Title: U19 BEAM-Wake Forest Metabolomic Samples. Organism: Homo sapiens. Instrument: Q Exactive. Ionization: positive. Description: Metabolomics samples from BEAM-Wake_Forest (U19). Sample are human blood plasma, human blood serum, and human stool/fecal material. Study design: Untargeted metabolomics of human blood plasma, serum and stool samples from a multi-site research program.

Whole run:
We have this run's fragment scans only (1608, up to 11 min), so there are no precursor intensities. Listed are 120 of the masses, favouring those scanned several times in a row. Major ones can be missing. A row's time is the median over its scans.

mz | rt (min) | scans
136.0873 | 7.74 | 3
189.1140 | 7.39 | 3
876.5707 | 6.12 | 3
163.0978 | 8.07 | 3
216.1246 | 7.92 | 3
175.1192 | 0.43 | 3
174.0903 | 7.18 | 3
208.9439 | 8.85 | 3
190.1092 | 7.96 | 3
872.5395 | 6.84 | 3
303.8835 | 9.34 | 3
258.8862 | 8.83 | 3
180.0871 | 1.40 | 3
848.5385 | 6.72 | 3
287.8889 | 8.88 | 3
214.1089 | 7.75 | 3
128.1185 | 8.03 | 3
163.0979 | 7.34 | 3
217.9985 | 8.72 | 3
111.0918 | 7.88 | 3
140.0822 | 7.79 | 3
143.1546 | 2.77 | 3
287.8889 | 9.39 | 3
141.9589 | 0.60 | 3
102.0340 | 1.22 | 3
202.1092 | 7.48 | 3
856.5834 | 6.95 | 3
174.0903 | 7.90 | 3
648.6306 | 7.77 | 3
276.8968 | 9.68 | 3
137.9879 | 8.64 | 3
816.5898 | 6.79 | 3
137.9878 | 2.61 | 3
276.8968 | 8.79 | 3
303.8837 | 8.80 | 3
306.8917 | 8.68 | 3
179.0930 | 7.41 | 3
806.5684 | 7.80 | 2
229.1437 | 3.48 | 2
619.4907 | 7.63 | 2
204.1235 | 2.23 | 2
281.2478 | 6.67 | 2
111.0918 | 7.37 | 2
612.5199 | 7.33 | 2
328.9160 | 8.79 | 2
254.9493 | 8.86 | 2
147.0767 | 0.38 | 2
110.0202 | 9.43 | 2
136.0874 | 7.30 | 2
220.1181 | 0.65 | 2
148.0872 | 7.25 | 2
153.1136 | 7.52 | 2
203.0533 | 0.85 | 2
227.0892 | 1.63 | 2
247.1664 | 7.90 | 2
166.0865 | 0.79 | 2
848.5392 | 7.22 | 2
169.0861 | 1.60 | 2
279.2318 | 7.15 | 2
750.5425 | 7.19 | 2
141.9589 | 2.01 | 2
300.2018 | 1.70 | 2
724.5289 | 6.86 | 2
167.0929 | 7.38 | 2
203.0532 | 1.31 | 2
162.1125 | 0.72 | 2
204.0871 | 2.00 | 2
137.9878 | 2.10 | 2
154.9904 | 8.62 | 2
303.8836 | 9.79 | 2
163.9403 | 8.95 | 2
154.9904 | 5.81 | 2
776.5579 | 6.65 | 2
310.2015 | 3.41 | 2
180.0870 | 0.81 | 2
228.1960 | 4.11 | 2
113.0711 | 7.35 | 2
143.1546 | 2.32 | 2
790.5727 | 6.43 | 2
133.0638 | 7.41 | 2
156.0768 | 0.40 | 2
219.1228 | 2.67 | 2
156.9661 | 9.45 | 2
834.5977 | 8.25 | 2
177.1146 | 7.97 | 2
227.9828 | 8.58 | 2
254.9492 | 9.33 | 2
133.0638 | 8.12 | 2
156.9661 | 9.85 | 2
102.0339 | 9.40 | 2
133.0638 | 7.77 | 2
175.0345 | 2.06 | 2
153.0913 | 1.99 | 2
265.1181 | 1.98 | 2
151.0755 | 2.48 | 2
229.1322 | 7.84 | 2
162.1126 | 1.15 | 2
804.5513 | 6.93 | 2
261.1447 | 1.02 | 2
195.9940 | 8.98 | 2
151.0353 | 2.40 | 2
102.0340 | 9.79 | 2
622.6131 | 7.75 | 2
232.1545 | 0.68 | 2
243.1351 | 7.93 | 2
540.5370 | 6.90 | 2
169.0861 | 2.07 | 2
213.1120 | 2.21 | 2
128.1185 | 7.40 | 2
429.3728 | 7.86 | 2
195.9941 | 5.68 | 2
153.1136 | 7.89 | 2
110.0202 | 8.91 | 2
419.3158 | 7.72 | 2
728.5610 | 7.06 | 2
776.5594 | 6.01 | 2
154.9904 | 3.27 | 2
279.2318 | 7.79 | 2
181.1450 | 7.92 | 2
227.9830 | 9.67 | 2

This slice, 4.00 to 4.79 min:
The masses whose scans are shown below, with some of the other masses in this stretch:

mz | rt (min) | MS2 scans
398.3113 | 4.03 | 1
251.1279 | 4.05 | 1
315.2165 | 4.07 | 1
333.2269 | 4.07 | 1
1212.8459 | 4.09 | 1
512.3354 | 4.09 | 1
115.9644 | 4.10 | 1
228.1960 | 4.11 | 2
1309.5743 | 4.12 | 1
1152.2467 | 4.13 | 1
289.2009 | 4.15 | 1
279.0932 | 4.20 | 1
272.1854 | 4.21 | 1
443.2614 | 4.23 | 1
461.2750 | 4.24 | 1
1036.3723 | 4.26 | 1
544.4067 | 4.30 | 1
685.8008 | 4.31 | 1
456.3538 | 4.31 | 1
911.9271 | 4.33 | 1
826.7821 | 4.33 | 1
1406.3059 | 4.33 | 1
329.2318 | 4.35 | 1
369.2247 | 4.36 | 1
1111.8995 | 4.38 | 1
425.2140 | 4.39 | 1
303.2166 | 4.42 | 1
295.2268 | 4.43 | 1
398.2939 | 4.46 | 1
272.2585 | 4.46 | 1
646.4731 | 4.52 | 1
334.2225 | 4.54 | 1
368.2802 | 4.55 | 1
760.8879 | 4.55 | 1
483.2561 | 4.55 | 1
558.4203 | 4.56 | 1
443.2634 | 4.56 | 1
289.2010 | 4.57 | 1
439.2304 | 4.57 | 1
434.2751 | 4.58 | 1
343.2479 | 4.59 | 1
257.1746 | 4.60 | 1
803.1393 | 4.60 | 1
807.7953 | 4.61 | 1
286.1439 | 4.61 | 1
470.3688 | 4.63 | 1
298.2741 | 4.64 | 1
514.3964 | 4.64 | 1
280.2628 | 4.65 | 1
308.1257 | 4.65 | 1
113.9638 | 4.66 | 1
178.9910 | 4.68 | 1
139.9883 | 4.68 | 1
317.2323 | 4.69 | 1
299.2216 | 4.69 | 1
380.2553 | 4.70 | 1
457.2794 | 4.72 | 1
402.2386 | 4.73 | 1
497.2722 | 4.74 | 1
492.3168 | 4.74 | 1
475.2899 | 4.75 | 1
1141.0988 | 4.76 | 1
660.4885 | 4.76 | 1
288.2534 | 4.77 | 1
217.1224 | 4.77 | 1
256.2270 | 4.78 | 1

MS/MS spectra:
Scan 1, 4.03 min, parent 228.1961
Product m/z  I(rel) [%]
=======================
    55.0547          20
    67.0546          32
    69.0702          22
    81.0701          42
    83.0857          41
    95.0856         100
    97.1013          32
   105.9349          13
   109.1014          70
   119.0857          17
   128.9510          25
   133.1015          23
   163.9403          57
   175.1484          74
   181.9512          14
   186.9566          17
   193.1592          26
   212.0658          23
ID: The ion is C13H26NO2+. Estimated probability 1.00.
Fragment ions:
- m/z 55.0547 C4H7+
- m/z 67.0546 C5H7+
- m/z 69.0702 C5H9+
- m/z 81.0701 C6H9+
- m/z 83.0857 C6H11+
- m/z 95.0856 C7H11+
- m/z 97.1013 C7H13+
- m/z 109.1014 C8H13+
- m/z 119.0857 C9H11+
- m/z 133.1015 C10H13+
- m/z 175.1484 C13H19+ loss of 2 H2O + NH3
- m/z 193.1592 C13H21O+ loss of H2O + NH3

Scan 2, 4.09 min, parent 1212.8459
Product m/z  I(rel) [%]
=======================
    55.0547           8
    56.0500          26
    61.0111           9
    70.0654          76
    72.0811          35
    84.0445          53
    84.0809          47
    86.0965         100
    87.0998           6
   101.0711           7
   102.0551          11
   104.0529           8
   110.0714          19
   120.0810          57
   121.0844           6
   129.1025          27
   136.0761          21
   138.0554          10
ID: By mass alone: 138.0554 C7H8NO2+, 136.0761 C8H10NO+, 129.1025 C6H13N2O+, 120.0810 C8H10N+, 110.0714 C5H8N3+, 102.0551 C4H8NO2+, 101.0711 C4H9N2O+, 86.0965 C5H12N+, 84.0809 C5H10N+, 84.0445 C4H6NO+, 72.0811 C4H10N+, 70.0654 C4H8N+, 56.0500 C3H6N+, 55.0547 C4H7+.

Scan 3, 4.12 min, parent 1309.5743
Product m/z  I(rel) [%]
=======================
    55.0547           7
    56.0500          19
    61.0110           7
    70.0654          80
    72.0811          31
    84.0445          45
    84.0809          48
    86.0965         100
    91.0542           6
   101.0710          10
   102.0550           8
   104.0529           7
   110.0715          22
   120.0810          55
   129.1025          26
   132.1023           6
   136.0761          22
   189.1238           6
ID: By mass alone: 136.0761 C8H10NO+, 132.1023 C6H14NO2+, 129.1025 C6H13N2O+, 120.0810 C8H10N+, 110.0715 C5H8N3+, 102.0550 C4H8NO2+, 101.0710 C4H9N2O+, 91.0542 C7H7+, 86.0965 C5H12N+, 84.0809 C5H10N+, 84.0445 C4H6NO+, 72.0811 C4H10N+, 70.0654 C4H8N+, 56.0500 C3H6N+, 55.0547 C4H7+.

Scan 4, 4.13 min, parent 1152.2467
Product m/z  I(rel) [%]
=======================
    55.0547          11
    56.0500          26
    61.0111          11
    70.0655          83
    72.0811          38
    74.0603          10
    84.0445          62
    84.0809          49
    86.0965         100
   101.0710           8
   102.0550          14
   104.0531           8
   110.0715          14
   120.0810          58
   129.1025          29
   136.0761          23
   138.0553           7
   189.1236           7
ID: By mass alone: 138.0553 C7H8NO2+, 136.0761 C8H10NO+, 129.1025 C6H13N2O+, 120.0810 C8H10N+, 110.0715 C5H8N3+, 102.0550 C4H8NO2+, 101.0710 C4H9N2O+, 86.0965 C5H12N+, 84.0809 C5H10N+, 84.0445 C4H6NO+, 74.0603 C3H8NO+, 72.0811 C4H10N+, 70.0655 C4H8N+, 56.0500 C3H6N+, 55.0547 C4H7+.

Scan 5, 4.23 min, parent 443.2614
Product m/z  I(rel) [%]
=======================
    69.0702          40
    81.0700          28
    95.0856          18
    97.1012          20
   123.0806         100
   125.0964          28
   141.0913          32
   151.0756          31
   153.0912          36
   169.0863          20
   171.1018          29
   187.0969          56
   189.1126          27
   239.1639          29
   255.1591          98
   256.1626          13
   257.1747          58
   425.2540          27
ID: By mass alone: 171.1018 C9H15O3+, 169.0863 C9H13O3+, 153.0912 C9H13O2+, 151.0756 C9H11O2+, 141.0913 C8H13O2+, 125.0964 C8H13O+, 123.0806 C8H11O+, 97.1012 C7H13+, 95.0856 C7H11+, 81.0700 C6H9+, 69.0702 C5H9+.

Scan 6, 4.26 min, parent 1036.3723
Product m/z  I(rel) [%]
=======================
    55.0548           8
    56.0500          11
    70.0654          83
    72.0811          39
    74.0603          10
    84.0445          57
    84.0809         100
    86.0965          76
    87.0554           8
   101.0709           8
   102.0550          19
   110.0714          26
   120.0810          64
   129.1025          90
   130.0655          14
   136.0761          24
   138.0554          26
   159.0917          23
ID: By mass alone: 159.0917 C10H11N2+, 138.0554 C7H8NO2+, 136.0761 C8H10NO+, 130.0655 C9H8N+, 129.1025 C6H13N2O+, 120.0810 C8H10N+, 110.0714 C5H8N3+, 102.0550 C4H8NO2+, 101.0709 C4H9N2O+, 87.0554 C3H7N2O+, 86.0965 C5H12N+, 84.0809 C5H10N+, 84.0445 C4H6NO+, 74.0603 C3H8NO+, 72.0811 C4H10N+, 70.0654 C4H8N+, 56.0500 C3H6N+, 55.0548 C4H7+.

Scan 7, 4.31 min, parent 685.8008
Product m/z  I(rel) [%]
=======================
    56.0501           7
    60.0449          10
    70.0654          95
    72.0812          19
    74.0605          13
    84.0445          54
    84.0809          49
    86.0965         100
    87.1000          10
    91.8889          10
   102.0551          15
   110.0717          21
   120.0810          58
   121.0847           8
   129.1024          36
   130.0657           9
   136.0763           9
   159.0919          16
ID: By mass alone: 159.0919 C10H11N2+, 136.0763 C8H10NO+, 130.0657 C9H8N+, 129.1024 C6H13N2O+, 120.0810 C8H10N+, 110.0717 C5H8N3+, 102.0551 C4H8NO2+, 86.0965 C5H12N+, 84.0809 C5H10N+, 84.0445 C4H6NO+, 74.0605 C3H8NO+, 72.0812 C4H10N+, 70.0654 C4H8N+, 60.0449 C2H6NO+.

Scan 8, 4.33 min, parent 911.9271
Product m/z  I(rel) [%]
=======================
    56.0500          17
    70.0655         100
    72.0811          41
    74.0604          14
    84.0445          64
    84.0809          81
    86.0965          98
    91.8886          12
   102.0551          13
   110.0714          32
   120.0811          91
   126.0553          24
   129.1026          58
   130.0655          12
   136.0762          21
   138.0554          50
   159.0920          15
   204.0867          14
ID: By mass alone: 159.0920 C10H11N2+, 138.0554 C7H8NO2+, 136.0762 C8H10NO+, 130.0655 C9H8N+, 129.1026 C6H13N2O+, 126.0553 C6H8NO2+, 120.0811 C8H10N+, 110.0714 C5H8N3+, 102.0551 C4H8NO2+, 86.0965 C5H12N+, 84.0809 C5H10N+, 84.0445 C4H6NO+, 74.0604 C3H8NO+, 72.0811 C4H10N+, 70.0655 C4H8N+, 56.0500 C3H6N+.

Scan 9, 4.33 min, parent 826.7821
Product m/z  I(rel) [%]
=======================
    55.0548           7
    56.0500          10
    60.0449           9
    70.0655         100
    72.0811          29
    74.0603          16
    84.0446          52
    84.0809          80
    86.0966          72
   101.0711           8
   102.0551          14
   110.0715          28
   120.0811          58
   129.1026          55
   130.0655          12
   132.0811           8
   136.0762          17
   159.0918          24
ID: By mass alone: 159.0918 C10H11N2+, 136.0762 C8H10NO+, 132.0811 C9H10N+, 130.0655 C9H8N+, 129.1026 C6H13N2O+, 120.0811 C8H10N+, 110.0715 C5H8N3+, 102.0551 C4H8NO2+, 101.0711 C4H9N2O+, 86.0966 C5H12N+, 84.0809 C5H10N+, 84.0446 C4H6NO+, 74.0603 C3H8NO+, 72.0811 C4H10N+, 70.0655 C4H8N+, 60.0449 C2H6NO+, 56.0500 C3H6N+, 55.0548 C4H7+.

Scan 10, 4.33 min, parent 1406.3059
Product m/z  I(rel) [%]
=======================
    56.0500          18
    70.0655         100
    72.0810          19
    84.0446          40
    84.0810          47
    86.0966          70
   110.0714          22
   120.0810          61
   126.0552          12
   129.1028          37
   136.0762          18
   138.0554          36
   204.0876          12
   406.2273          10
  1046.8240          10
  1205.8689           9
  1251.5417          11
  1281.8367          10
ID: By mass alone: 138.0554 C7H8NO2+, 136.0762 C8H10NO+, 129.1028 C6H13N2O+, 126.0552 C6H8NO2+, 120.0810 C8H10N+, 110.0714 C5H8N3+, 86.0966 C5H12N+, 84.0810 C5H10N+, 84.0446 C4H6NO+, 72.0810 C4H10N+, 70.0655 C4H8N+, 56.0500 C3H6N+.

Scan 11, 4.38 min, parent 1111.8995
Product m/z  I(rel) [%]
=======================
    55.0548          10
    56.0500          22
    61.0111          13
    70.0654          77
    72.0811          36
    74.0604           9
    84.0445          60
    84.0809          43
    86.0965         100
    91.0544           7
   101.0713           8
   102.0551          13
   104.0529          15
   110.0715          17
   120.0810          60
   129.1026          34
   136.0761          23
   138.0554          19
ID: By mass alone: 138.0554 C7H8NO2+, 136.0761 C8H10NO+, 129.1026 C6H13N2O+, 120.0810 C8H10N+, 110.0715 C5H8N3+, 102.0551 C4H8NO2+, 101.0713 C4H9N2O+, 91.0544 C7H7+, 86.0965 C5H12N+, 84.0809 C5H10N+, 84.0445 C4H6NO+, 74.0604 C3H8NO+, 72.0811 C4H10N+, 70.0654 C4H8N+, 56.0500 C3H6N+.

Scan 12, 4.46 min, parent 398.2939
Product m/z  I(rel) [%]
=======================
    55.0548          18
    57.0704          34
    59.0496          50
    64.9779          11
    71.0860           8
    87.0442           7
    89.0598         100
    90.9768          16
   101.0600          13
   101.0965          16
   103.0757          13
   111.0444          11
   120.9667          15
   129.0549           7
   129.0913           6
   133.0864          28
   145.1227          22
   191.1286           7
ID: Best ion formula, uncertain: C19H44NO5S+. Estimated probability 0.58.
Fragment ions:
- m/z 55.0548 C4H7+
- m/z 57.0704 C4H9+
- m/z 59.0496 C3H7O+
- m/z 71.0860 C5H11+
- m/z 87.0442 C4H7O2+
- m/z 101.0600 C5H9O2+
- m/z 101.0965 C6H13O+
- m/z 103.0757 C5H11O2+
- m/z 111.0444 C6H7O2+
- m/z 129.0549 C6H9O3+
- m/z 129.0913 C7H13O2+
- m/z 145.1227 C8H17O2+
- m/z 191.1286 C9H19O4+
Structure candidates for C19H40O5S [M+NH4]+, most likely first:
- OCCOCCOCCOCCOCCCCCCCCCCCS: 0.39
- not listed: 0.61

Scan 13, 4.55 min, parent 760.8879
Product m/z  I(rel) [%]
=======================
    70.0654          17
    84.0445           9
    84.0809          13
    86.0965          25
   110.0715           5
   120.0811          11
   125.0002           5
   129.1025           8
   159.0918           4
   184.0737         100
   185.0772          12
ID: By mass alone: 129.1025 C6H13N2O+, 120.0811 C8H10N+, 86.0965 C5H12N+, 84.0809 C5H10N+, 84.0445 C4H6NO+, 70.0654 C4H8N+.

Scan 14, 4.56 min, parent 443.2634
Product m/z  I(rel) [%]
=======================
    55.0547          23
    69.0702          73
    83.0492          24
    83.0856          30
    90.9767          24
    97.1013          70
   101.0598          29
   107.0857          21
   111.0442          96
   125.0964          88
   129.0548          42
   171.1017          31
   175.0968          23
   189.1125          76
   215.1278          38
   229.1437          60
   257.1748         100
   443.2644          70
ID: Likely formula C23H38O8 ([M+H]+, ion C23H39O8+). Estimated probability 0.90.
Fragment ions:
- m/z 55.0547 C4H7+
- m/z 69.0702 C5H9+
- m/z 83.0492 C5H7O+
- m/z 83.0856 C6H11+
- m/z 97.1013 C7H13+
- m/z 101.0598 C5H9O2+
- m/z 107.0857 C8H11+
- m/z 111.0442 C6H7O2+
- m/z 125.0964 C8H13O+
- m/z 129.0548 C6H9O3+
- m/z 171.1017 C9H15O3+
- m/z 175.0968 C8H15O4+
- m/z 189.1125 C9H17O4+
- m/z 215.1278 C11H19O4+
- m/z 229.1437 C12H21O4+
- m/z 257.1748 C14H25O4+
- m/z 443.2644 C23H39O8+ precursor

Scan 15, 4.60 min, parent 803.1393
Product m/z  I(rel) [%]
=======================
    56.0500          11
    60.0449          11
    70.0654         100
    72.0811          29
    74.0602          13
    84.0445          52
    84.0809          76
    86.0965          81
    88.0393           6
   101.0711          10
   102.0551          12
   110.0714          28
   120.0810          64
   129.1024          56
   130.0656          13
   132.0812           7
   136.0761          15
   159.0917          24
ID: By mass alone: 159.0917 C10H11N2+, 136.0761 C8H10NO+, 132.0812 C9H10N+, 130.0656 C9H8N+, 129.1024 C6H13N2O+, 120.0810 C8H10N+, 110.0714 C5H8N3+, 102.0551 C4H8NO2+, 101.0711 C4H9N2O+, 88.0393 C3H6NO2+, 86.0965 C5H12N+, 84.0809 C5H10N+, 84.0445 C4H6NO+, 74.0602 C3H8NO+, 72.0811 C4H10N+, 70.0654 C4H8N+, 60.0449 C2H6NO+, 56.0500 C3H6N+.

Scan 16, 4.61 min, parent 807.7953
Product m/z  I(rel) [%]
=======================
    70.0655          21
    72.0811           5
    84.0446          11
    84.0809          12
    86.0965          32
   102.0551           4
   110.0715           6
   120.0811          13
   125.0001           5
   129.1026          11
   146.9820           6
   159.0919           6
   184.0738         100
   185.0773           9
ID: By mass alone: 159.0919 C10H11N2+, 129.1026 C6H13N2O+, 120.0811 C8H10N+, 110.0715 C5H8N3+, 86.0965 C5H12N+, 84.0809 C5H10N+, 84.0446 C4H6NO+, 70.0655 C4H8N+.

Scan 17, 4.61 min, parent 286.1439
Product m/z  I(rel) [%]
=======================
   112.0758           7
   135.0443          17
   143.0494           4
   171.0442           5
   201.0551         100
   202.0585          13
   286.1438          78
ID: C17H19NO3, seen as [M+H]+. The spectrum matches Piperine, O=C(C=CC=Cc1ccc2c(c1)OCO2)N1CCCCC1 (MSI level 2). Compound class: Alkaloids and derivatives.
Fragment ions:
- m/z 112.0758 C6H10NO+
- m/z 135.0443 C8H7O2+
- m/z 143.0494 C10H7O+
- m/z 171.0442 C11H7O2+
- m/z 201.0551 C12H9O3+ loss of C5H11N
- m/z 286.1438 C17H20NO3+ precursor

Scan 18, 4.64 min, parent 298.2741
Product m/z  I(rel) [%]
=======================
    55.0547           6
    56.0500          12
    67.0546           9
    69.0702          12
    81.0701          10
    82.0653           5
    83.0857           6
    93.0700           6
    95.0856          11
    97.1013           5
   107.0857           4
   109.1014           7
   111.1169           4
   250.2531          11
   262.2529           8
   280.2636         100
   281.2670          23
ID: Tentatively the lipid SPB 18:2;O2 (C18H35NO2, [M+H]+). Estimated probability 0.60.
Fragment ions:
- m/z 55.0547 C4H7+
- m/z 56.0500 C3H6N+
- m/z 67.0546 C5H7+
- m/z 69.0702 C5H9+
- m/z 81.0701 C6H9+
- m/z 82.0653 C5H8N+
- m/z 83.0857 C6H11+
- m/z 93.0700 C7H9+
- m/z 95.0856 C7H11+
- m/z 97.1013 C7H13+
- m/z 107.0857 C8H11+
- m/z 109.1014 C8H13+
- m/z 111.1169 C8H15+
- m/z 250.2531 C17H32N+ loss of CH4O2
- m/z 262.2529 C18H32N+ loss of 2 H2O
- m/z 280.2636 C18H34NO+ loss of H2O

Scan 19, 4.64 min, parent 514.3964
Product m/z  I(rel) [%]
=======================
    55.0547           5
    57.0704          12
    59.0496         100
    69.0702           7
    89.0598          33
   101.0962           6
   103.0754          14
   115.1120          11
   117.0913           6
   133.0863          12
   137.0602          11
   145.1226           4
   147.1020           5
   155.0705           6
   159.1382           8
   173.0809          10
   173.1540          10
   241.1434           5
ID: Best ion formula, uncertain: C25H56NO9+. Estimated probability 0.58.
Fragment ions:
- m/z 55.0547 C4H7+
- m/z 57.0704 C4H9+
- m/z 59.0496 C3H7O+
- m/z 69.0702 C5H9+
- m/z 89.0598 C4H9O2+
- m/z 101.0962 C6H13O+
- m/z 103.0754 C5H11O2+
- m/z 115.1120 C7H15O+
- m/z 117.0913 C6H13O2+
- m/z 133.0863 C6H13O3+
- m/z 137.0602 C8H9O2+
- m/z 145.1226 C8H17O2+
- m/z 147.1020 C7H15O3+
- m/z 155.0705 C8H11O3+
- m/z 159.1382 C9H19O2+
- m/z 173.0809 C8H13O4+
- m/z 173.1540 C10H21O2+
- m/z 241.1434 C13H21O4+

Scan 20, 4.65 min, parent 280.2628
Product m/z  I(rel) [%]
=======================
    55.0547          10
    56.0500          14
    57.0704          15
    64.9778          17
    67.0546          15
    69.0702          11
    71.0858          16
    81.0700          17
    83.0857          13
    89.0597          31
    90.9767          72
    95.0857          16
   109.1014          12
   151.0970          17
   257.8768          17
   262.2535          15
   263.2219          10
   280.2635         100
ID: Elutes with scan 18, and together they fit one molecule, C18H35NO2, as [M+H]+ there and [M+H-H2O]+ here. So this ion is probably C18H34NO+.
Fragment ions:
- m/z 55.0547 C4H7+
- m/z 56.0500 C3H6N+
- m/z 57.0704 C4H9+
- m/z 67.0546 C5H7+
- m/z 69.0702 C5H9+
- m/z 71.0858 C5H11+
- m/z 81.0700 C6H9+
- m/z 83.0857 C6H11+
- m/z 95.0857 C7H11+
- m/z 109.1014 C8H13+
- m/z 262.2535 C18H32N+ loss of H2O
- m/z 280.2635 C18H34NO+ precursor

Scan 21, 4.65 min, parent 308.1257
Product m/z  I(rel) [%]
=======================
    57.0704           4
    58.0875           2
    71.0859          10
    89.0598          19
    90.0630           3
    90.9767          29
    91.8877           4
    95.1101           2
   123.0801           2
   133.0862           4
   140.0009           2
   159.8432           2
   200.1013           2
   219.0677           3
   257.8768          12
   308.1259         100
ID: Appears at about the same time as scan 17, and together they fit one molecule, C17H19NO3, as [M+H]+ there and [M+Na]+ here. That would make the ion C17H19NNaO3+.

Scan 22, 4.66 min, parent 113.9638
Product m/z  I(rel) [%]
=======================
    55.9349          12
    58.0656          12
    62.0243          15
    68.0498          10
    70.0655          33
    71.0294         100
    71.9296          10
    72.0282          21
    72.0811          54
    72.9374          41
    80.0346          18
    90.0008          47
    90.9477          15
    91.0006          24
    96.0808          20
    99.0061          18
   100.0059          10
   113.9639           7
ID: Not annotated.

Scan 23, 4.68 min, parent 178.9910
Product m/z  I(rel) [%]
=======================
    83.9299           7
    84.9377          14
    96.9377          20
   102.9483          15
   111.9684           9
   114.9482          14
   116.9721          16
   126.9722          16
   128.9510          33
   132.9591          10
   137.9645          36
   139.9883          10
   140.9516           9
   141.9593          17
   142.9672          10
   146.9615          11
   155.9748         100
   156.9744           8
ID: Reads as inorganic or metal-containing ion. Estimated probability 0.80.

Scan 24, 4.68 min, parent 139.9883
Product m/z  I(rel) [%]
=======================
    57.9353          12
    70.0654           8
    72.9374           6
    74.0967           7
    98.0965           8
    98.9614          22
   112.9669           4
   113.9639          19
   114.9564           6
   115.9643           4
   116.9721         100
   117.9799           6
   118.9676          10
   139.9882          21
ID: Reads as inorganic or metal-containing ion. Estimated probability 0.80.

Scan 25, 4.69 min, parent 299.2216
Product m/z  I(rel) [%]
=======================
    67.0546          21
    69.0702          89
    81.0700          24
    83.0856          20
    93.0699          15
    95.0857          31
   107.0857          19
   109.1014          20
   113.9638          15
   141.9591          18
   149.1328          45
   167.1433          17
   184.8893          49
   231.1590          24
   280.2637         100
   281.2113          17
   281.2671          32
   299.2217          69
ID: The ion is C17H31O4+. Estimated probability 0.99.
Fragment ions:
- m/z 67.0546 C5H7+
- m/z 69.0702 C5H9+
- m/z 81.0700 C6H9+
- m/z 83.0856 C6H11+
- m/z 93.0699 C7H9+
- m/z 95.0857 C7H11+
- m/z 107.0857 C8H11+
- m/z 109.1014 C8H13+
- m/z 149.1328 C11H17+
- m/z 167.1433 C11H19O+
- m/z 231.1590 C12H23O4+ loss of C5H8
- m/z 281.2113 C17H29O3+ loss of H2O
- m/z 299.2217 C17H31O4+ precursor
Structure candidates for C17H30O4 [M+H]+, most likely first:
- 1,7-dioxacyclononadecane-8,19-dione, O=C1CCCCCCCCCCC(=O)OCCCCCO1: 0.42
- 3,3-dimethyl-1,5-dioxacycloheptadecane-6,17-dione, CC1(C)COC(=O)CCCCCCCCCCC(=O)OC1: 0.12
- 2,3-dimethyl-1,5-dioxacycloheptadecane-6,17-dione, CC1COC(=O)CCCCCCCCCCC(=O)OC1C: 0.05
- not listed: 0.41

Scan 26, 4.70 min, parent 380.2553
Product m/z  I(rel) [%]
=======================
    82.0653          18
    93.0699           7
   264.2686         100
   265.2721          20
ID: Probably SPBP 18:1;O2, C18H38NO5P, as [M+H]+. Some main peaks are unassigned, so the spectrum may be mixed.

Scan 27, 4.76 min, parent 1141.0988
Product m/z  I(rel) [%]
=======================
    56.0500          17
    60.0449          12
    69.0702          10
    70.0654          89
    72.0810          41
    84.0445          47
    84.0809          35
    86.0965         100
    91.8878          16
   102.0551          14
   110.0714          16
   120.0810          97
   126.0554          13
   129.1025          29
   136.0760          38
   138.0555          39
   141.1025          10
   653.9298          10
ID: By mass alone: 141.1025 C7H13N2O+, 138.0555 C7H8NO2+, 136.0760 C8H10NO+, 129.1025 C6H13N2O+, 126.0554 C6H8NO2+, 120.0810 C8H10N+, 110.0714 C5H8N3+, 102.0551 C4H8NO2+, 86.0965 C5H12N+, 84.0809 C5H10N+, 84.0445 C4H6NO+, 72.0810 C4H10N+, 70.0654 C4H8N+, 69.0702 C5H9+, 60.0449 C2H6NO+, 56.0500 C3H6N+.

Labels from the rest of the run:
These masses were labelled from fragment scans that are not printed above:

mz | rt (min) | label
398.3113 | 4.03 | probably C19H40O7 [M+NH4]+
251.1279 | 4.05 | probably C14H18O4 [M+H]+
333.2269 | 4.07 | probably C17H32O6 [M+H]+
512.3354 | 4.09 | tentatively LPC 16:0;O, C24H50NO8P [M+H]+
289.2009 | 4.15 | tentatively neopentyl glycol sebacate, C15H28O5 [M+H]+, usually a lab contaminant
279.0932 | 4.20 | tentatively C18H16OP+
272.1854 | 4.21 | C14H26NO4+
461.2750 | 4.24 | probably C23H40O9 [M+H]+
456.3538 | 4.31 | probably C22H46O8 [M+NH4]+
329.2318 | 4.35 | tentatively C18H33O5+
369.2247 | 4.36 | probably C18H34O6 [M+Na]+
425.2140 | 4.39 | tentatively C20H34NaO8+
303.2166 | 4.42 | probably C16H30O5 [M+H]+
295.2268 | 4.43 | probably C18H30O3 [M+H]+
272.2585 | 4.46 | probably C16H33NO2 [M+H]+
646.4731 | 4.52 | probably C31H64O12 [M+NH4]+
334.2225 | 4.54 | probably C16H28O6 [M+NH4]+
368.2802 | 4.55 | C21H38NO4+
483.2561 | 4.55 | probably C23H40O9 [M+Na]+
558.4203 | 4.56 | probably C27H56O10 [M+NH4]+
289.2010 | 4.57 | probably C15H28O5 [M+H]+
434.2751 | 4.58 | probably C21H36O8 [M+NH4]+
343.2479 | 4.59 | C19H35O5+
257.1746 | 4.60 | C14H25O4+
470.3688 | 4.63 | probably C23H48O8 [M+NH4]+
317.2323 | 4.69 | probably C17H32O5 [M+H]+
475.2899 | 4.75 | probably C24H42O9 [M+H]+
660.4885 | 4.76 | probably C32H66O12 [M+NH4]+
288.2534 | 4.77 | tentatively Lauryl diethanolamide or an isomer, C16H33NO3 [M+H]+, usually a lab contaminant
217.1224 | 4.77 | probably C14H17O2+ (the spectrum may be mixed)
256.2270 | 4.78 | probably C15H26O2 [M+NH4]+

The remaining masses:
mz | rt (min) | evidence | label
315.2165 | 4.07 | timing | probably [M+H-H2O]+ of the molecule that gives 333.2269 (C17H32O6)
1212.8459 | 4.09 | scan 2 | unlabelled
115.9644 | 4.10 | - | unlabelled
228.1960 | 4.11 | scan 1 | C13H26NO2+
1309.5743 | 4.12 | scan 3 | unlabelled
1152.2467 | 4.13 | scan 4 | unlabelled
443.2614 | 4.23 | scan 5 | unlabelled
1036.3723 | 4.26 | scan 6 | unlabelled
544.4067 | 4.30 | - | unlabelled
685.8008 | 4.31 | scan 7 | unlabelled
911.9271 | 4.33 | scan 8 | unlabelled
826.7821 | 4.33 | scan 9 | unlabelled
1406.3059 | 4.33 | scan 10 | unlabelled
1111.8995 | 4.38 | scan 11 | unlabelled
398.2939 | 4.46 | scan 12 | tentatively C19H44NO5S+
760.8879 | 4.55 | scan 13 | unlabelled
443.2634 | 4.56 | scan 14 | probably C23H38O8 [M+H]+
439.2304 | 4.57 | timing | probably [M+Na]+ of the molecule that gives 434.2751 (C21H36O8)
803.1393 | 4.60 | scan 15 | unlabelled
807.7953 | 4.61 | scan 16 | unlabelled
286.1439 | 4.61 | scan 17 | putatively Piperine, C17H19NO3 [M+H]+
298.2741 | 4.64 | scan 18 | tentatively SPB 18:2;O2, C18H35NO2 [M+H]+
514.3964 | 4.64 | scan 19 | tentatively C25H56NO9+
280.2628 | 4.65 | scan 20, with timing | probably [M+H-H2O]+ of the molecule that gives 298.2741 (tentatively SPB 18:2;O2)
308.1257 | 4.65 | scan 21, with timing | probably [M+Na]+ of the molecule that gives 286.1439 (putatively Piperine)
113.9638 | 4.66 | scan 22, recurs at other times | unlabelled (perhaps background, or a peak's tail)
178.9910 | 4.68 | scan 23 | probably an inorganic or metal-containing ion
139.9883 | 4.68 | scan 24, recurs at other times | probably an inorganic or metal-containing ion (perhaps background, or a peak's tail)
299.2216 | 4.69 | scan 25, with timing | probably [M+H-H2O]+ of the molecule that gives 317.2323 (C17H32O5)
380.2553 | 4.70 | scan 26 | likely SPBP 18:1;O2, C18H38NO5P [M+H]+ (the spectrum may be mixed)
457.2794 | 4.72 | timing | probably [M+H-H2O]+ of the molecule that gives 475.2899 (C24H42O9)
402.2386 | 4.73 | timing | probably [M+Na]+ of the molecule that gives 380.2553 (likely SPBP 18:1;O2)
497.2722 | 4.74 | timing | probably [M+Na]+ of the molecule that gives 475.2899 (C24H42O9)
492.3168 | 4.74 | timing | probably [M+NH4]+ of the molecule that gives 475.2899 (C24H42O9)
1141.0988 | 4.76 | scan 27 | unlabelled

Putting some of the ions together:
- At 4.07 min, 2 masses probably come from one molecule, C17H32O6: 333.2269 [M+H]+ and 315.2165 [M+H-H2O]+.
- At 4.58 min, 2 masses probably come from one molecule, C21H36O8: 434.2751 [M+NH4]+ and 439.2304 [M+Na]+.
- At 4.61 min, 2 masses probably come from one molecule, putatively Piperine (C17H19NO3): 286.1439 [M+H]+ and 308.1257 [M+Na]+.
- At 4.64 min, 2 masses probably come from one molecule, tentatively SPB 18:2;O2 (C18H35NO2): 298.2741 [M+H]+ and 280.2628 [M+H-H2O]+.
- At 4.69 min, 2 masses probably come from one molecule, C17H32O5: 317.2323 [M+H]+ and 299.2216 [M+H-H2O]+.
- At 4.70 min, 2 masses probably come from one molecule, likely SPBP 18:1;O2 (C18H38NO5P): 380.2553 [M+H]+ and 402.2386 [M+Na]+.
- At 4.75 min, 4 masses probably come from one molecule, C24H42O9: 475.2899 [M+H]+, 497.2722 [M+Na]+, 492.3168 [M+NH4]+ and 457.2794 [M+H-H2O]+.